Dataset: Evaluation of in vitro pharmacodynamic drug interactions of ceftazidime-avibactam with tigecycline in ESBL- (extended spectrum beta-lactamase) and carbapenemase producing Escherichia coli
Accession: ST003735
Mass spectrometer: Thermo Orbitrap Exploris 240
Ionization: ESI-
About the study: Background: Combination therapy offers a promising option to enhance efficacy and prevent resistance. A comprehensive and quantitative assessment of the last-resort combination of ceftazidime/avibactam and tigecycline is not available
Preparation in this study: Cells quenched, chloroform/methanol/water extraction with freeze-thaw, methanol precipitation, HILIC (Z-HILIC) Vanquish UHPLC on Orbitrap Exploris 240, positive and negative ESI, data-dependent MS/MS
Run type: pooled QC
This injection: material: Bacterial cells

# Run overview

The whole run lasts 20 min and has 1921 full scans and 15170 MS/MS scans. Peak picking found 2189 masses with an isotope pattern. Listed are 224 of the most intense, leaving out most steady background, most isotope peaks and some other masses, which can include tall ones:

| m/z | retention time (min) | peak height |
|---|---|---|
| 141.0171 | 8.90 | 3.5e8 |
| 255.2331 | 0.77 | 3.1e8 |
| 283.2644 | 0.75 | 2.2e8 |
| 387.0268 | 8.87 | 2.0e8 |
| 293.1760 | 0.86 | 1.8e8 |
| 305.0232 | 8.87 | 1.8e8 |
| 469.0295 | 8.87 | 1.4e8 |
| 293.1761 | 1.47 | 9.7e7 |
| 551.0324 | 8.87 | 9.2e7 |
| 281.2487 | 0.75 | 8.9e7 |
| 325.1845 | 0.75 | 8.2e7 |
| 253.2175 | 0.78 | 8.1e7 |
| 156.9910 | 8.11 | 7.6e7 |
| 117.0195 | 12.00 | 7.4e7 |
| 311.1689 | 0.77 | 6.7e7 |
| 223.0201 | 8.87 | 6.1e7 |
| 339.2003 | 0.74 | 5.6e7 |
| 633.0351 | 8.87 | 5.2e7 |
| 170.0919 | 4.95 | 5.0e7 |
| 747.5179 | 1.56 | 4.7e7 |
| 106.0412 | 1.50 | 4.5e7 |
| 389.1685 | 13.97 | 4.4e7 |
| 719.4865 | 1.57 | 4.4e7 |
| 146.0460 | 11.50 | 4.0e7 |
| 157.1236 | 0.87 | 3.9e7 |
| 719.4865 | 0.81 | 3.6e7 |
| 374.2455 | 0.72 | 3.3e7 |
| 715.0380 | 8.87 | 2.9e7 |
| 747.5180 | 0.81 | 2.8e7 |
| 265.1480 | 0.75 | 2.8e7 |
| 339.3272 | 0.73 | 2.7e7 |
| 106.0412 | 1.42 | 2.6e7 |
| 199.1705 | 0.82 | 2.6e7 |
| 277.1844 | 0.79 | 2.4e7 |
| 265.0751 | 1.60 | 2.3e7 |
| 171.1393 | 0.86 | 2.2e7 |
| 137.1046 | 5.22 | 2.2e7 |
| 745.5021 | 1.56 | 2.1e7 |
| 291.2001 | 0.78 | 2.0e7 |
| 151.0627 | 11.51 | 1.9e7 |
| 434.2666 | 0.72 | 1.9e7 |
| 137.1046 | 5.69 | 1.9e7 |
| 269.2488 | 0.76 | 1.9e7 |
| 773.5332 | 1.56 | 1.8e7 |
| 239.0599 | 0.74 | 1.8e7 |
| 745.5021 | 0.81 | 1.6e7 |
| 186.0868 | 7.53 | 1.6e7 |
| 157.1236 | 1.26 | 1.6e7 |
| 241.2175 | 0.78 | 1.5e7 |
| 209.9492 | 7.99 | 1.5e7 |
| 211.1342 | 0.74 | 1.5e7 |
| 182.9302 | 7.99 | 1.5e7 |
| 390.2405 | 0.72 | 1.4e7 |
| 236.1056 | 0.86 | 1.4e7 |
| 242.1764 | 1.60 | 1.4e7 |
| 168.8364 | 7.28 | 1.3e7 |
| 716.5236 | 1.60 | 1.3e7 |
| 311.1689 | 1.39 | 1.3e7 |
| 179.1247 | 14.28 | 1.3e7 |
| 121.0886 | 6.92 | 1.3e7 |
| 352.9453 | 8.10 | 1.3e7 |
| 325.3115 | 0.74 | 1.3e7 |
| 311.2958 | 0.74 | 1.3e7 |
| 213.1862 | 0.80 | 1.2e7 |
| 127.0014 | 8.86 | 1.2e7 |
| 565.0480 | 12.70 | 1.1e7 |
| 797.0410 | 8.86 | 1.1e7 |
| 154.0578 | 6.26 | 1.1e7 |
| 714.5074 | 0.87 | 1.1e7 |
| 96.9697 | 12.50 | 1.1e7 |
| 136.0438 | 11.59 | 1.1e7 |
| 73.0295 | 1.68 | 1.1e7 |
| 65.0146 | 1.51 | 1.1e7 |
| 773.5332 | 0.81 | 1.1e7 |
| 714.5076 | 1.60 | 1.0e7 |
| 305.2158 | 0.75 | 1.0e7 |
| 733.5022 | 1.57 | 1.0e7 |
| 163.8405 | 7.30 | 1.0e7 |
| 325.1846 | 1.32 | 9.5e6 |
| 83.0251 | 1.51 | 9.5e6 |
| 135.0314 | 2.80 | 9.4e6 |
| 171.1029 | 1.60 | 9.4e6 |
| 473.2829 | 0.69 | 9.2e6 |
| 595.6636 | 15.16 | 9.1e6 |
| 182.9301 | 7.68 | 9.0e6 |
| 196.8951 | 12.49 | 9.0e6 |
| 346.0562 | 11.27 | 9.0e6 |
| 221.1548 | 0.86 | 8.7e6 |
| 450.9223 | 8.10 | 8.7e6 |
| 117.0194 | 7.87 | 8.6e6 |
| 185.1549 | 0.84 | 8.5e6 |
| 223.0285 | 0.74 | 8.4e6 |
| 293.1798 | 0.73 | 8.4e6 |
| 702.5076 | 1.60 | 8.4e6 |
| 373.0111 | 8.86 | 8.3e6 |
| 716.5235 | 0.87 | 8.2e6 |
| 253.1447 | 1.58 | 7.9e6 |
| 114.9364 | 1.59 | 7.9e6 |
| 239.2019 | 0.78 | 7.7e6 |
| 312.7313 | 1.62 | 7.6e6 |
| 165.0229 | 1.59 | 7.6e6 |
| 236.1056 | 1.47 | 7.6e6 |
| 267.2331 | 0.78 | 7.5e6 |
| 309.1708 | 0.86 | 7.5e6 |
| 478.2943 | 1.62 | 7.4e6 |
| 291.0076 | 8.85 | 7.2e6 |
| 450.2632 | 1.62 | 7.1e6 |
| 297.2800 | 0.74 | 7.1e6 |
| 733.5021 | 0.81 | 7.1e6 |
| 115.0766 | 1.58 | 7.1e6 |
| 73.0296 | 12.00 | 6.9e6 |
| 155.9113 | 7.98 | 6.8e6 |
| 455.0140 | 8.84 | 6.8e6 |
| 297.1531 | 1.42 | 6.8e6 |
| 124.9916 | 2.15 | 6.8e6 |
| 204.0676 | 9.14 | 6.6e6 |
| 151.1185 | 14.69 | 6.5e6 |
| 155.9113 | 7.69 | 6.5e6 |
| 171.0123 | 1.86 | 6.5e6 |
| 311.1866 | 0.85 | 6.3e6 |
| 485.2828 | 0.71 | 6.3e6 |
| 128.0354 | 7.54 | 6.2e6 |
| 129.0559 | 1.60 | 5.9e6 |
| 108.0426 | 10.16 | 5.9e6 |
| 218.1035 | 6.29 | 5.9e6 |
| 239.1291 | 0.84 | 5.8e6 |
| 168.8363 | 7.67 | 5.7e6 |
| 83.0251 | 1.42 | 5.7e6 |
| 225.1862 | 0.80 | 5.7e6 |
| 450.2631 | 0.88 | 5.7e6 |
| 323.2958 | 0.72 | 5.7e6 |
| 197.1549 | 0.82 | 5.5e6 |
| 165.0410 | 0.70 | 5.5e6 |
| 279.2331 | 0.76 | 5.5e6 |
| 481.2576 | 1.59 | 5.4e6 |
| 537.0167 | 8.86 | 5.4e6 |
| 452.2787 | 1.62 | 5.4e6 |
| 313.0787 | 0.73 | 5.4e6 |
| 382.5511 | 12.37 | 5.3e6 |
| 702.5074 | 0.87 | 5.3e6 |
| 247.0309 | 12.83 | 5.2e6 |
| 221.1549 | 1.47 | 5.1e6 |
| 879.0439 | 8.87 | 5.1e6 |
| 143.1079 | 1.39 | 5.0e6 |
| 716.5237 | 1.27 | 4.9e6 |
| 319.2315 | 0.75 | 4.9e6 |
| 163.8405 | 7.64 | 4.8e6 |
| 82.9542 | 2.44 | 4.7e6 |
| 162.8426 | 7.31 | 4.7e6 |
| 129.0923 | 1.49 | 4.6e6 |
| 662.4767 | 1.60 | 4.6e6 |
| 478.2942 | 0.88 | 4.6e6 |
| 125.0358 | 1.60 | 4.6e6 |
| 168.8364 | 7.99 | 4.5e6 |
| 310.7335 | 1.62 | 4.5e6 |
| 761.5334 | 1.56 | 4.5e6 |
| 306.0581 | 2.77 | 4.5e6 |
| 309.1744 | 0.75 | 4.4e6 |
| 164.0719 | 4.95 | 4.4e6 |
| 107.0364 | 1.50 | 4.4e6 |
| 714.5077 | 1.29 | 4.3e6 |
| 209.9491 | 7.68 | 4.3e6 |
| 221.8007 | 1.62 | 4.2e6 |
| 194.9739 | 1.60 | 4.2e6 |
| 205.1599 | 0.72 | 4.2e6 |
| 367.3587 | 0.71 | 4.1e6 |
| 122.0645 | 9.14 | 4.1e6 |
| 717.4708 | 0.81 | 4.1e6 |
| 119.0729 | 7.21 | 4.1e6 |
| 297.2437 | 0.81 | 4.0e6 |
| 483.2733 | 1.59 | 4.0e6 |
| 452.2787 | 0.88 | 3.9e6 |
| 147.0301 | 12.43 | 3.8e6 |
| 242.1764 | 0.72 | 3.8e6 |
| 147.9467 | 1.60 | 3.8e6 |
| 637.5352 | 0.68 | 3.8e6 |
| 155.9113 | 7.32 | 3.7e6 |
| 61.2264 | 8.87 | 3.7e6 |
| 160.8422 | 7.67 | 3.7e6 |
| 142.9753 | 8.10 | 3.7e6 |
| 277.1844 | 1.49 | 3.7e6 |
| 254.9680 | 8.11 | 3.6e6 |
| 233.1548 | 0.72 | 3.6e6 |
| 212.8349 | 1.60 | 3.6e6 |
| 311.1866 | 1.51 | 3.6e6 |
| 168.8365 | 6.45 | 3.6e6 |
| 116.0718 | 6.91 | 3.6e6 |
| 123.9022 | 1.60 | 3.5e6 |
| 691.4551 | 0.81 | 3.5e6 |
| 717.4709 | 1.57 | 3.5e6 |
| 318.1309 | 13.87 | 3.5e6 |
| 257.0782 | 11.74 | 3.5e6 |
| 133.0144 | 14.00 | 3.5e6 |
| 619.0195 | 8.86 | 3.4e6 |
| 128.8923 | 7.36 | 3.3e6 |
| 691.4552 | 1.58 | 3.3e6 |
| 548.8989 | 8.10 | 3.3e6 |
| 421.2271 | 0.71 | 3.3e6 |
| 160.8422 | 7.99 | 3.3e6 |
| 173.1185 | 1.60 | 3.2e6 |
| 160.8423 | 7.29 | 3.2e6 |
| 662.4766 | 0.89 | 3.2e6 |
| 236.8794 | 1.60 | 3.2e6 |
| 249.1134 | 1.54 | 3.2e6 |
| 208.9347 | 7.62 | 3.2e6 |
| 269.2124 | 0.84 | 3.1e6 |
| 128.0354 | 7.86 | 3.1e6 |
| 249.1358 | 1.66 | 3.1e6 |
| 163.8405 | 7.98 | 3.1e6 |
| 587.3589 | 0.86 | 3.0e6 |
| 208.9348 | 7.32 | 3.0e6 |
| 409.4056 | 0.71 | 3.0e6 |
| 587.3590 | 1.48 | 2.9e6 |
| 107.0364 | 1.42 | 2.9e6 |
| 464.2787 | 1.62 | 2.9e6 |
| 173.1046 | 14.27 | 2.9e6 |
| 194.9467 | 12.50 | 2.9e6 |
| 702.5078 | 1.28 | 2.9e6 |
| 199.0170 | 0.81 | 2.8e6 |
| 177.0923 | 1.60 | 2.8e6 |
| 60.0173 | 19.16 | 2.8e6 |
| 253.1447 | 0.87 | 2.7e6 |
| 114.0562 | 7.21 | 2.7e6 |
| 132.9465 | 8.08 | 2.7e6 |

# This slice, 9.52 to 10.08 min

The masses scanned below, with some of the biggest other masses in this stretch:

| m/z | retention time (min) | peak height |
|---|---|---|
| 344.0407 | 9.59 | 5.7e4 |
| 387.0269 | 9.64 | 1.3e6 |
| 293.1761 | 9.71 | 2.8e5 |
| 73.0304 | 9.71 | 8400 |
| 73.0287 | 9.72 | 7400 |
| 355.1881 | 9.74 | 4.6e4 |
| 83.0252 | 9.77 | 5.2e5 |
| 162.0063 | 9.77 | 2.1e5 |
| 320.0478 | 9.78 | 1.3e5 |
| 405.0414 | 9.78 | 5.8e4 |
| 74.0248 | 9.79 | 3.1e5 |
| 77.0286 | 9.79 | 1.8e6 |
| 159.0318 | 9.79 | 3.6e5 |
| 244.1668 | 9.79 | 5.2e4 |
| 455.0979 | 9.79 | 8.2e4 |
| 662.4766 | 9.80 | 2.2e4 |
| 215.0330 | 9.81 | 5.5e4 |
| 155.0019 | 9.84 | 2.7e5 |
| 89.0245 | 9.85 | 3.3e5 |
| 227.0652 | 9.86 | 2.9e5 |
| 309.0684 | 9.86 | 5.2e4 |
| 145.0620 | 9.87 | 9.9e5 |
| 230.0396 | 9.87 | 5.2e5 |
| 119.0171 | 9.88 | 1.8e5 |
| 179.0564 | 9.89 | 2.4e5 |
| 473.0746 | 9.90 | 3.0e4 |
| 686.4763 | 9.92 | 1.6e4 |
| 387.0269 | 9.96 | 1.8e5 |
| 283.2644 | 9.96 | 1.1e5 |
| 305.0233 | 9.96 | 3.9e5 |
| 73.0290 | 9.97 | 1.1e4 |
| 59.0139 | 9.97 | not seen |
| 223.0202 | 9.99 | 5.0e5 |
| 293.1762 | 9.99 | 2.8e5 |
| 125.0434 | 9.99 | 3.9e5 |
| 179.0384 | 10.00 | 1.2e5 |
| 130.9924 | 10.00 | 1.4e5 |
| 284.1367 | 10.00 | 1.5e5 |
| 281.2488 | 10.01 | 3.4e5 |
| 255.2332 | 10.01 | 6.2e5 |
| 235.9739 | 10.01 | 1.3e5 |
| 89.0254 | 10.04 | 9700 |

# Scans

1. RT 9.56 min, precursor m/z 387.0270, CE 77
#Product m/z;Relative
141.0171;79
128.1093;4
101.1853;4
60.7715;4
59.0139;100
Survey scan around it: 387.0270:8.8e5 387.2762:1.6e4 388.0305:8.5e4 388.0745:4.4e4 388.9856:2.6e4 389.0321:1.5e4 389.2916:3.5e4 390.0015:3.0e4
Probably not a sample metabolite as such: salt cluster ion, C10H15O10Na4-. This scan alone may not settle the call.

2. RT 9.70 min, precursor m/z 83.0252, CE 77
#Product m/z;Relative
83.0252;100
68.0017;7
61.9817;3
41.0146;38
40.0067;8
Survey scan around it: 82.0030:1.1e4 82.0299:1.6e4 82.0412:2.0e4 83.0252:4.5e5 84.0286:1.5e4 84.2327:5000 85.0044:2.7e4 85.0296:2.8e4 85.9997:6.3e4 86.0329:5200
C3H3N2O-; most likely C3H4N2O as [M-H]-. No structure assigned.
Structure candidates for C3H4N2O [M-H]-, most likely first: N-cyanoacetamide, CC(=O)NC#N 0.43; not listed 0.57
Fragment ions: m/z 68.0017 C2N2O-•; m/z 83.0252 C3H3N2O- precursor

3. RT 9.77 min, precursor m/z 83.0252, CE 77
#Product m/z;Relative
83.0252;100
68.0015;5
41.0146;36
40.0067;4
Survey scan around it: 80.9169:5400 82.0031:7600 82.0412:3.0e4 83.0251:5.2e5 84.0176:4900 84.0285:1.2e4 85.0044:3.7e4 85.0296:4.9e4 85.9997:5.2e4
C3H3N2O-; most likely C3H4N2O as [M-H]-. No structure assigned.
Structure candidates for C3H4N2O [M-H]-, most likely first: N-cyanoacetamide, CC(=O)NC#N 0.43; not listed 0.57
Fragment ions: m/z 68.0015 C2N2O-•; m/z 83.0252 C3H3N2O- precursor

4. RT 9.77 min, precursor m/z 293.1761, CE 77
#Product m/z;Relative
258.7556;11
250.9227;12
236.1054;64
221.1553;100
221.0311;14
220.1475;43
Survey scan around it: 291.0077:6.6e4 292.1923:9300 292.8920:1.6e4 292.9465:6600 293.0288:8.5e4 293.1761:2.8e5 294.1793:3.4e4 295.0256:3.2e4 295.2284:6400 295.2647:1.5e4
The ion is best explained as C17H25O4-.
Fragment ions: m/z 220.1475 C14H20O2-•; m/z 221.1553 C14H21O2-; m/z 236.1054 C13H16O4-•

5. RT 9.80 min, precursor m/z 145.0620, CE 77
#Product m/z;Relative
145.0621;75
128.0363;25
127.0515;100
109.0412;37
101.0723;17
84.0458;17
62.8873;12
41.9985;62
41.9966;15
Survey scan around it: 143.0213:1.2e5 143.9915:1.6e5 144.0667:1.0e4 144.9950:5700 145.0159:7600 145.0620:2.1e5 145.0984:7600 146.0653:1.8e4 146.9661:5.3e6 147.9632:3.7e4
Composition C5H9N2O3-; not identified further.
Fragment ions: m/z 41.9985 CNO-; m/z 84.0458 C4H6NO-; m/z 101.0723 C4H9N2O-; m/z 109.0412 C5H5N2O-; m/z 127.0515 C5H7N2O2-; m/z 128.0363 C5H6NO3-; m/z 145.0621 C5H9N2O3- precursor

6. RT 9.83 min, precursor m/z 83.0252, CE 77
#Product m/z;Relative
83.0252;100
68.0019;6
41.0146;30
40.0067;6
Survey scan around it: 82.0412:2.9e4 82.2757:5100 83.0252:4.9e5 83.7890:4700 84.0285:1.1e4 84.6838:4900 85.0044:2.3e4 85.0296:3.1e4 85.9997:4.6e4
C3H3N2O-; most likely C3H4N2O as [M-H]-. No structure assigned.
Structure candidates for C3H4N2O [M-H]-, most likely first: N-cyanoacetamide, CC(=O)NC#N 0.43; not listed 0.57
Fragment ions: m/z 68.0019 C2N2O-•; m/z 83.0252 C3H3N2O- precursor

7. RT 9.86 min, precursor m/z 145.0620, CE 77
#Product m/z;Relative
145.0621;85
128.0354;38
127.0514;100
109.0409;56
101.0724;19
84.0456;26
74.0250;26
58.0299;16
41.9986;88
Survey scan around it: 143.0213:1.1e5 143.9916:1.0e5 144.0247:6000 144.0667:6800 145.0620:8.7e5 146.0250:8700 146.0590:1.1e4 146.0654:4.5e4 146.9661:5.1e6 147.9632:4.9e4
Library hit: Glutamine; C5H10N2O3; [M-H]-; OC(=N)CCC(N)C(=O)O. Ambiguous: Ala-gly (CC(N)C(O)=NCC(=O)O) fits too. Belongs to Organic acids and derivatives > Carboxylic acids and derivatives.
Fragment ions: m/z 41.9986 CNO-; m/z 58.0299 C2H4NO-; m/z 74.0250 C2H4NO2-; m/z 84.0456 C4H6NO-; m/z 101.0724 C4H9N2O-; m/z 109.0409 C5H5N2O-; m/z 127.0514 C5H7N2O2-; m/z 128.0354 C5H6NO3-; m/z 145.0621 C5H9N2O3- precursor

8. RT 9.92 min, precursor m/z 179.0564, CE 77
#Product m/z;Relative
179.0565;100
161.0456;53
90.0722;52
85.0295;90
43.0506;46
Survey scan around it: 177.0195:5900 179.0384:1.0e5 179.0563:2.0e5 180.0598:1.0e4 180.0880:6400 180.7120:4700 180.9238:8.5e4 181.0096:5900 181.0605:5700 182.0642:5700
Composition C6H11O6-; not identified further.
Structure candidates for C6H12O6 [M-H]-, most likely first: myo-Inositol, OC1C(O)C(O)C(O)C(O)C1O 0.10; 2,3,4,6-tetrahydroxyhexanoic acid, O=C(O)C(O)C(O)C(O)CCO (in silico) 0.08; not listed 0.82
Fragment ions: m/z 85.0295 C4H5O2-; m/z 161.0456 C6H9O5-; m/z 179.0565 C6H11O6- precursor

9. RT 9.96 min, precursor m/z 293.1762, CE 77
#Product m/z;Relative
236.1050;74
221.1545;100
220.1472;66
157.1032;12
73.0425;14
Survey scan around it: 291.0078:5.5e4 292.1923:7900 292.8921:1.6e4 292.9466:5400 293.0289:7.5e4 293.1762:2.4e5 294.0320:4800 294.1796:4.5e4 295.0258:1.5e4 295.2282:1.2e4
Formula candidates: C17H25O4-, score 0.90. The first would be C15H22O2 as [M+CH3COO]-. Under C17H25O4-: assigned product ions: 221.1545 C14H21O2-, 157.1032 C12H13-. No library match.

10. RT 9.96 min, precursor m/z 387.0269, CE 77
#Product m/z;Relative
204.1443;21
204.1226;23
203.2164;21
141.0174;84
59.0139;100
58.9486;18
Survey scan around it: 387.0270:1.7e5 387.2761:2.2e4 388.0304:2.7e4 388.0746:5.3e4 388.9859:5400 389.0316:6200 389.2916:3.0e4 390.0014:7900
Probably not a sample metabolite as such: salt cluster ion, C10H15O10Na4-.

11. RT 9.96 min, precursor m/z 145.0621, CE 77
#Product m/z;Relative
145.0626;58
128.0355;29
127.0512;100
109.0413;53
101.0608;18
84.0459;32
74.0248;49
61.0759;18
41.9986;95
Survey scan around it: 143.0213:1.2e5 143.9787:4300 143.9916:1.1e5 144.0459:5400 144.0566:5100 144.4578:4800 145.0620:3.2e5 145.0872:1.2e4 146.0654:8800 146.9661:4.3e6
Formula C5H10N2O3, ion [M-H]-. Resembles Glutamine (N=C(O)CCC(N)C(=O)O) but not peak for peak; possibly an isomer. Alternative with the same formula: Ala-gly (CC(N)C(O)=NCC(=O)O).
Fragment ions: m/z 41.9986 CNO-; m/z 74.0248 C2H4NO2-; m/z 84.0459 C4H6NO-; m/z 109.0413 C5H5N2O-; m/z 127.0512 C5H7N2O2-; m/z 128.0355 C5H6NO3-; m/z 145.0626 C5H9N2O3- precursor

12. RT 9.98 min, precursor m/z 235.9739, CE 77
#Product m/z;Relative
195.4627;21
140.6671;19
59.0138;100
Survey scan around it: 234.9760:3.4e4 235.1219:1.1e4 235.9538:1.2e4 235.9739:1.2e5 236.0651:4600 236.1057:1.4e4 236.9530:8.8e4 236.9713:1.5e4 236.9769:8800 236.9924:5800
Reads as inorganic or metal-containing ion. This scan alone may not settle the call.

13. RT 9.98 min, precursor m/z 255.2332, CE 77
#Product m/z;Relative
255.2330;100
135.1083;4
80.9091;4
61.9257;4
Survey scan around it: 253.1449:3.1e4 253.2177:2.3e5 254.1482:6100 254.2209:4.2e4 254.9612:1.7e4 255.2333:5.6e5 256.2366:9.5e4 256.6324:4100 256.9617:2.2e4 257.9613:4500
Composition C16H31O2-; not identified further.

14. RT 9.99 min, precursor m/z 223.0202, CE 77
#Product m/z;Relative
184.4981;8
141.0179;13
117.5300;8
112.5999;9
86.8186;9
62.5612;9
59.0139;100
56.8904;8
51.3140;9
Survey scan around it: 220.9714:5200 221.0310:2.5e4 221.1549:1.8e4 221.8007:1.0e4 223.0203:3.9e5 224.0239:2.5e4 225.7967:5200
Probably not a sample metabolite as such: salt cluster ion, C6H9O6Na2-.

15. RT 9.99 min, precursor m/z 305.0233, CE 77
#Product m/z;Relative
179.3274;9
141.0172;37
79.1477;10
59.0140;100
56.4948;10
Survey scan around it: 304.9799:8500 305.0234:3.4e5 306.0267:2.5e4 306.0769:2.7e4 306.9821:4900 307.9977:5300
Probably not a sample metabolite as such: salt cluster ion, C8H12O8Na3-.

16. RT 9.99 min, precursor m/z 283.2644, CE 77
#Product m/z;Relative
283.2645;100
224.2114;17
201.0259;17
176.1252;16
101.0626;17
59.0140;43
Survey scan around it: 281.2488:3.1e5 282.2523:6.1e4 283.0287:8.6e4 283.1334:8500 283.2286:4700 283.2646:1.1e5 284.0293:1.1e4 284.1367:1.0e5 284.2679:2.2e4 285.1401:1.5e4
C18H35O2-; most likely C18H36O2 as [M-H]-. No structure assigned.

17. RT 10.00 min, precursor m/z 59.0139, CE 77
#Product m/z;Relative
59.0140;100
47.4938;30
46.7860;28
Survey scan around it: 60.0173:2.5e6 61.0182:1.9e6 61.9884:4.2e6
Composition C2H3O2-; not identified further. This scan alone may not settle the call.

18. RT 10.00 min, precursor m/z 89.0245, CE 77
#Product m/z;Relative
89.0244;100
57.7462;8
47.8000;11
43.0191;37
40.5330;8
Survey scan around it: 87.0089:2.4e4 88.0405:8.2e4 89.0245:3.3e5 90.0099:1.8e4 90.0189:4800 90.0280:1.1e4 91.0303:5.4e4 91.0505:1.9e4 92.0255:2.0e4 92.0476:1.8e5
Composition C3H5O3-; not identified further. This scan alone may not settle the call.
Fragment ions: m/z 43.0191 C2H3O-; m/z 89.0244 C3H5O3- precursor

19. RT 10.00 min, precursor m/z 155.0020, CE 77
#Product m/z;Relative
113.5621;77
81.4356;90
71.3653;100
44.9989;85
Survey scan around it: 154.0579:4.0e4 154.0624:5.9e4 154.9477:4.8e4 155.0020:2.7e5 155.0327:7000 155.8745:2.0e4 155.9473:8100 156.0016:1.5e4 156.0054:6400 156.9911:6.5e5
Tentative composition C3H7O5S-. This scan alone may not settle the call. Much of the strong signal is not assigned to this ion.

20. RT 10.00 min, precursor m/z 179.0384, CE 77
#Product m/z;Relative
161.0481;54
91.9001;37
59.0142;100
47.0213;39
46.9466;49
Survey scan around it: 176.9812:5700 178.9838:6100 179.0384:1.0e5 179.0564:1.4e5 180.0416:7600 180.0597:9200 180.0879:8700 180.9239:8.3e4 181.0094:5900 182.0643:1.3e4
C6H11O4S-; most likely C6H12O4S as [M-H]-. No structure assigned. Much of the strong signal is not assigned to this ion. The spectrum may be mixed.

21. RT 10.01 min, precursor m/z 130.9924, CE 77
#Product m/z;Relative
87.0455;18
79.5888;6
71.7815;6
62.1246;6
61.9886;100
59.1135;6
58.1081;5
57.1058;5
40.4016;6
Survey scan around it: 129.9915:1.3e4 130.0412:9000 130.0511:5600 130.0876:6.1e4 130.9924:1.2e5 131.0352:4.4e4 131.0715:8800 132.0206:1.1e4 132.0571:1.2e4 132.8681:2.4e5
Reads as inorganic or metal-containing ion. This scan alone may not settle the call.

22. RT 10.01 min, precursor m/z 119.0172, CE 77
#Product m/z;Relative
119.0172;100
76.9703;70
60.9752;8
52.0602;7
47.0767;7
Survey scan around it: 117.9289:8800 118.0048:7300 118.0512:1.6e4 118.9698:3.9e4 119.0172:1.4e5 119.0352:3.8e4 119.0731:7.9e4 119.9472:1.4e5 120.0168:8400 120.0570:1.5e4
Tentative composition C4H7O2S-. This scan alone may not settle the call. The spectrum may be mixed.
Fragment ions: m/z 60.9752 CHOS-; m/z 76.9703 CHO2S-; m/z 119.0172 C4H7O2S- precursor

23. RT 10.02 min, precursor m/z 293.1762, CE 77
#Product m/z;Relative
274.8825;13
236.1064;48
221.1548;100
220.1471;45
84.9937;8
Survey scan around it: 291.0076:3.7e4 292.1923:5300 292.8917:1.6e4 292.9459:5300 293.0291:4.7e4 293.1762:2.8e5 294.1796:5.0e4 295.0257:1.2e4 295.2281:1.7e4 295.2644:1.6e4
Level 4: C17H25O4-.
Fragment ions: m/z 84.9937 C3HO3-; m/z 220.1471 C14H20O2-•; m/z 221.1548 C14H21O2-; m/z 236.1064 C13H16O4-•

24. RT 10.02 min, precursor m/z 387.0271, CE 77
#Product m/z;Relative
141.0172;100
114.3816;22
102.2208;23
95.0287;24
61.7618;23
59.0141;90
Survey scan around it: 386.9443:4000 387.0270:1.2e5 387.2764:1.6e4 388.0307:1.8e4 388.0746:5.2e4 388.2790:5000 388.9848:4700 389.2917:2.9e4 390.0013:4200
Probably not a sample metabolite as such: salt cluster ion, C10H15O10Na4-. This scan alone may not settle the call.

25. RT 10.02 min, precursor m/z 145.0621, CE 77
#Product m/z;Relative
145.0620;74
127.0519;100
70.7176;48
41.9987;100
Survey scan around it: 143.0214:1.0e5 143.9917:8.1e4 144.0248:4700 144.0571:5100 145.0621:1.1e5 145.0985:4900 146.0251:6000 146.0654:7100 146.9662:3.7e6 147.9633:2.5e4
C5H9N2O3-; most likely C5H10N2O3 as [M-H]-. No structure assigned.
Structure candidates for C5H10N2O3 [M-H]-, most likely first: Glutamine, NC(=O)CCC(N)C(=O)O 0.10; not listed 0.90
Fragment ions: m/z 41.9987 CNO-; m/z 127.0519 C5H7N2O2-; m/z 145.0620 C5H9N2O3- precursor

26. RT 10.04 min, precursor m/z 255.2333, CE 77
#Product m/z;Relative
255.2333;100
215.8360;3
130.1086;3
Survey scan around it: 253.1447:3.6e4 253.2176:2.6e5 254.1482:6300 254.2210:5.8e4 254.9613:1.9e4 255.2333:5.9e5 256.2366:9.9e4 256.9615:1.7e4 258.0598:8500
Composition C16H31O2-; not identified further. This scan alone may not settle the call.

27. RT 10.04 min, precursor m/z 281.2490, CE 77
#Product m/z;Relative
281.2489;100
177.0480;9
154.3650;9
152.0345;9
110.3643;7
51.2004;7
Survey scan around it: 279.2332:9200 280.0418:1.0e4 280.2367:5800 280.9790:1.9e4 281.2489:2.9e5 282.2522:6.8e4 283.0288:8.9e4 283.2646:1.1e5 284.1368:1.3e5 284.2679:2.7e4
Composition C18H33O2-; not identified further. This scan alone may not settle the call.

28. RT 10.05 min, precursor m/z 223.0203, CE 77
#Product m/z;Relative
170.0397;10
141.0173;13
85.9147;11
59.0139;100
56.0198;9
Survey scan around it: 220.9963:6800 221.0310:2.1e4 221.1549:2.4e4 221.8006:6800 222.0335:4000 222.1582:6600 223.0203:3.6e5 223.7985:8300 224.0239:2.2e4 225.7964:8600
Probably not a sample metabolite as such: salt cluster ion, C6H9O6Na2-. This scan alone may not settle the call.

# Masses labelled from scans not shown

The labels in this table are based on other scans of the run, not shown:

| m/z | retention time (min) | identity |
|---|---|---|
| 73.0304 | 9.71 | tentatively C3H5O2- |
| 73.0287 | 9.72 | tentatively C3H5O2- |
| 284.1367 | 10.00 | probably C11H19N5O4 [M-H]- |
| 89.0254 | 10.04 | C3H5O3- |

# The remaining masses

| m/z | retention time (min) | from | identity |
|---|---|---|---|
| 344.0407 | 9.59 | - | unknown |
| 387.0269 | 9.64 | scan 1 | probably a salt cluster ion |
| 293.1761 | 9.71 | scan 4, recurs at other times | C17H25O4- (perhaps background, or a peak's tail) |
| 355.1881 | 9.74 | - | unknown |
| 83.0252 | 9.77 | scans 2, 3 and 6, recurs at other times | probably C3H4N2O [M-H]- (perhaps background, or a peak's tail) |
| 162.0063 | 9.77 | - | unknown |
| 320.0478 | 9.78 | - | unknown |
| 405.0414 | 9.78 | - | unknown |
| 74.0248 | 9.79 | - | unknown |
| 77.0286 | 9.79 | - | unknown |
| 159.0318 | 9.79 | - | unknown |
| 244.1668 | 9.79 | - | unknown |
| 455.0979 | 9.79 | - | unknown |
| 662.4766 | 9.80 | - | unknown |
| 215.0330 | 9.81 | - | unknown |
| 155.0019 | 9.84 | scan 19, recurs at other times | tentatively C3H7O5S- (the spectrum may be mixed) (perhaps background, or a peak's tail) |
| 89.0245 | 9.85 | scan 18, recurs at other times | probably C3H5O3- (perhaps background, or a peak's tail) |
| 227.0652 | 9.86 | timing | probably [M-H+CH3COONa]- of the molecule that gives 145.0620 (putatively Glutamine or an isomer) |
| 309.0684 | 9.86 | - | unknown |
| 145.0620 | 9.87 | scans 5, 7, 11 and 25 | putatively Glutamine or an isomer, C5H10N2O3 [M-H]- |
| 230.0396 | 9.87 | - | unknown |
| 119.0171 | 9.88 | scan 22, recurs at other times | tentatively C4H7O2S- (the spectrum may be mixed) (perhaps background, or a peak's tail) |
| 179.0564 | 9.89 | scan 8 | C6H11O6- |
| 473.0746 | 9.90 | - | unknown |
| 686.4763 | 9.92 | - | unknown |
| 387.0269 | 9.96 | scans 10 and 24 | probably a salt cluster ion |
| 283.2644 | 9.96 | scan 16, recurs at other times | probably C18H36O2 [M-H]- (perhaps background, or a peak's tail) |
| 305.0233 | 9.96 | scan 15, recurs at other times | probably a salt cluster ion (perhaps background, or a peak's tail) |
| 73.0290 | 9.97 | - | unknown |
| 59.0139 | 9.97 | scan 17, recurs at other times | probably C2H3O2- (not in the survey scan, so doubtful) (perhaps background, or a peak's tail) |
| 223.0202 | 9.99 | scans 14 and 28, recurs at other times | probably a salt cluster ion (perhaps background, or a peak's tail) |
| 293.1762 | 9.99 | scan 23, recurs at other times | C17H25O4- (perhaps background, or a peak's tail) |
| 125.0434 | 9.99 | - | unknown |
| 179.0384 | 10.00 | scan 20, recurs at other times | probably C6H12O4S [M-H]- (the spectrum may be mixed) (perhaps background, or a peak's tail) |
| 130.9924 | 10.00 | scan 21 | probably an inorganic or metal-containing ion |
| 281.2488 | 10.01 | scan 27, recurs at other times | probably C18H33O2- (perhaps background, or a peak's tail) |
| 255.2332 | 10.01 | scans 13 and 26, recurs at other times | probably C16H31O2- (perhaps background, or a peak's tail) |
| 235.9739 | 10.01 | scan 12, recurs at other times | probably an inorganic or metal-containing ion (perhaps background, or a peak's tail) |

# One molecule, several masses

- At 9.87 min, 2 masses probably come from one molecule, putatively Glutamine or an isomer (C5H10N2O3): 145.0620 [M-H]- and 227.0652 [M-H+CH3COONa]-.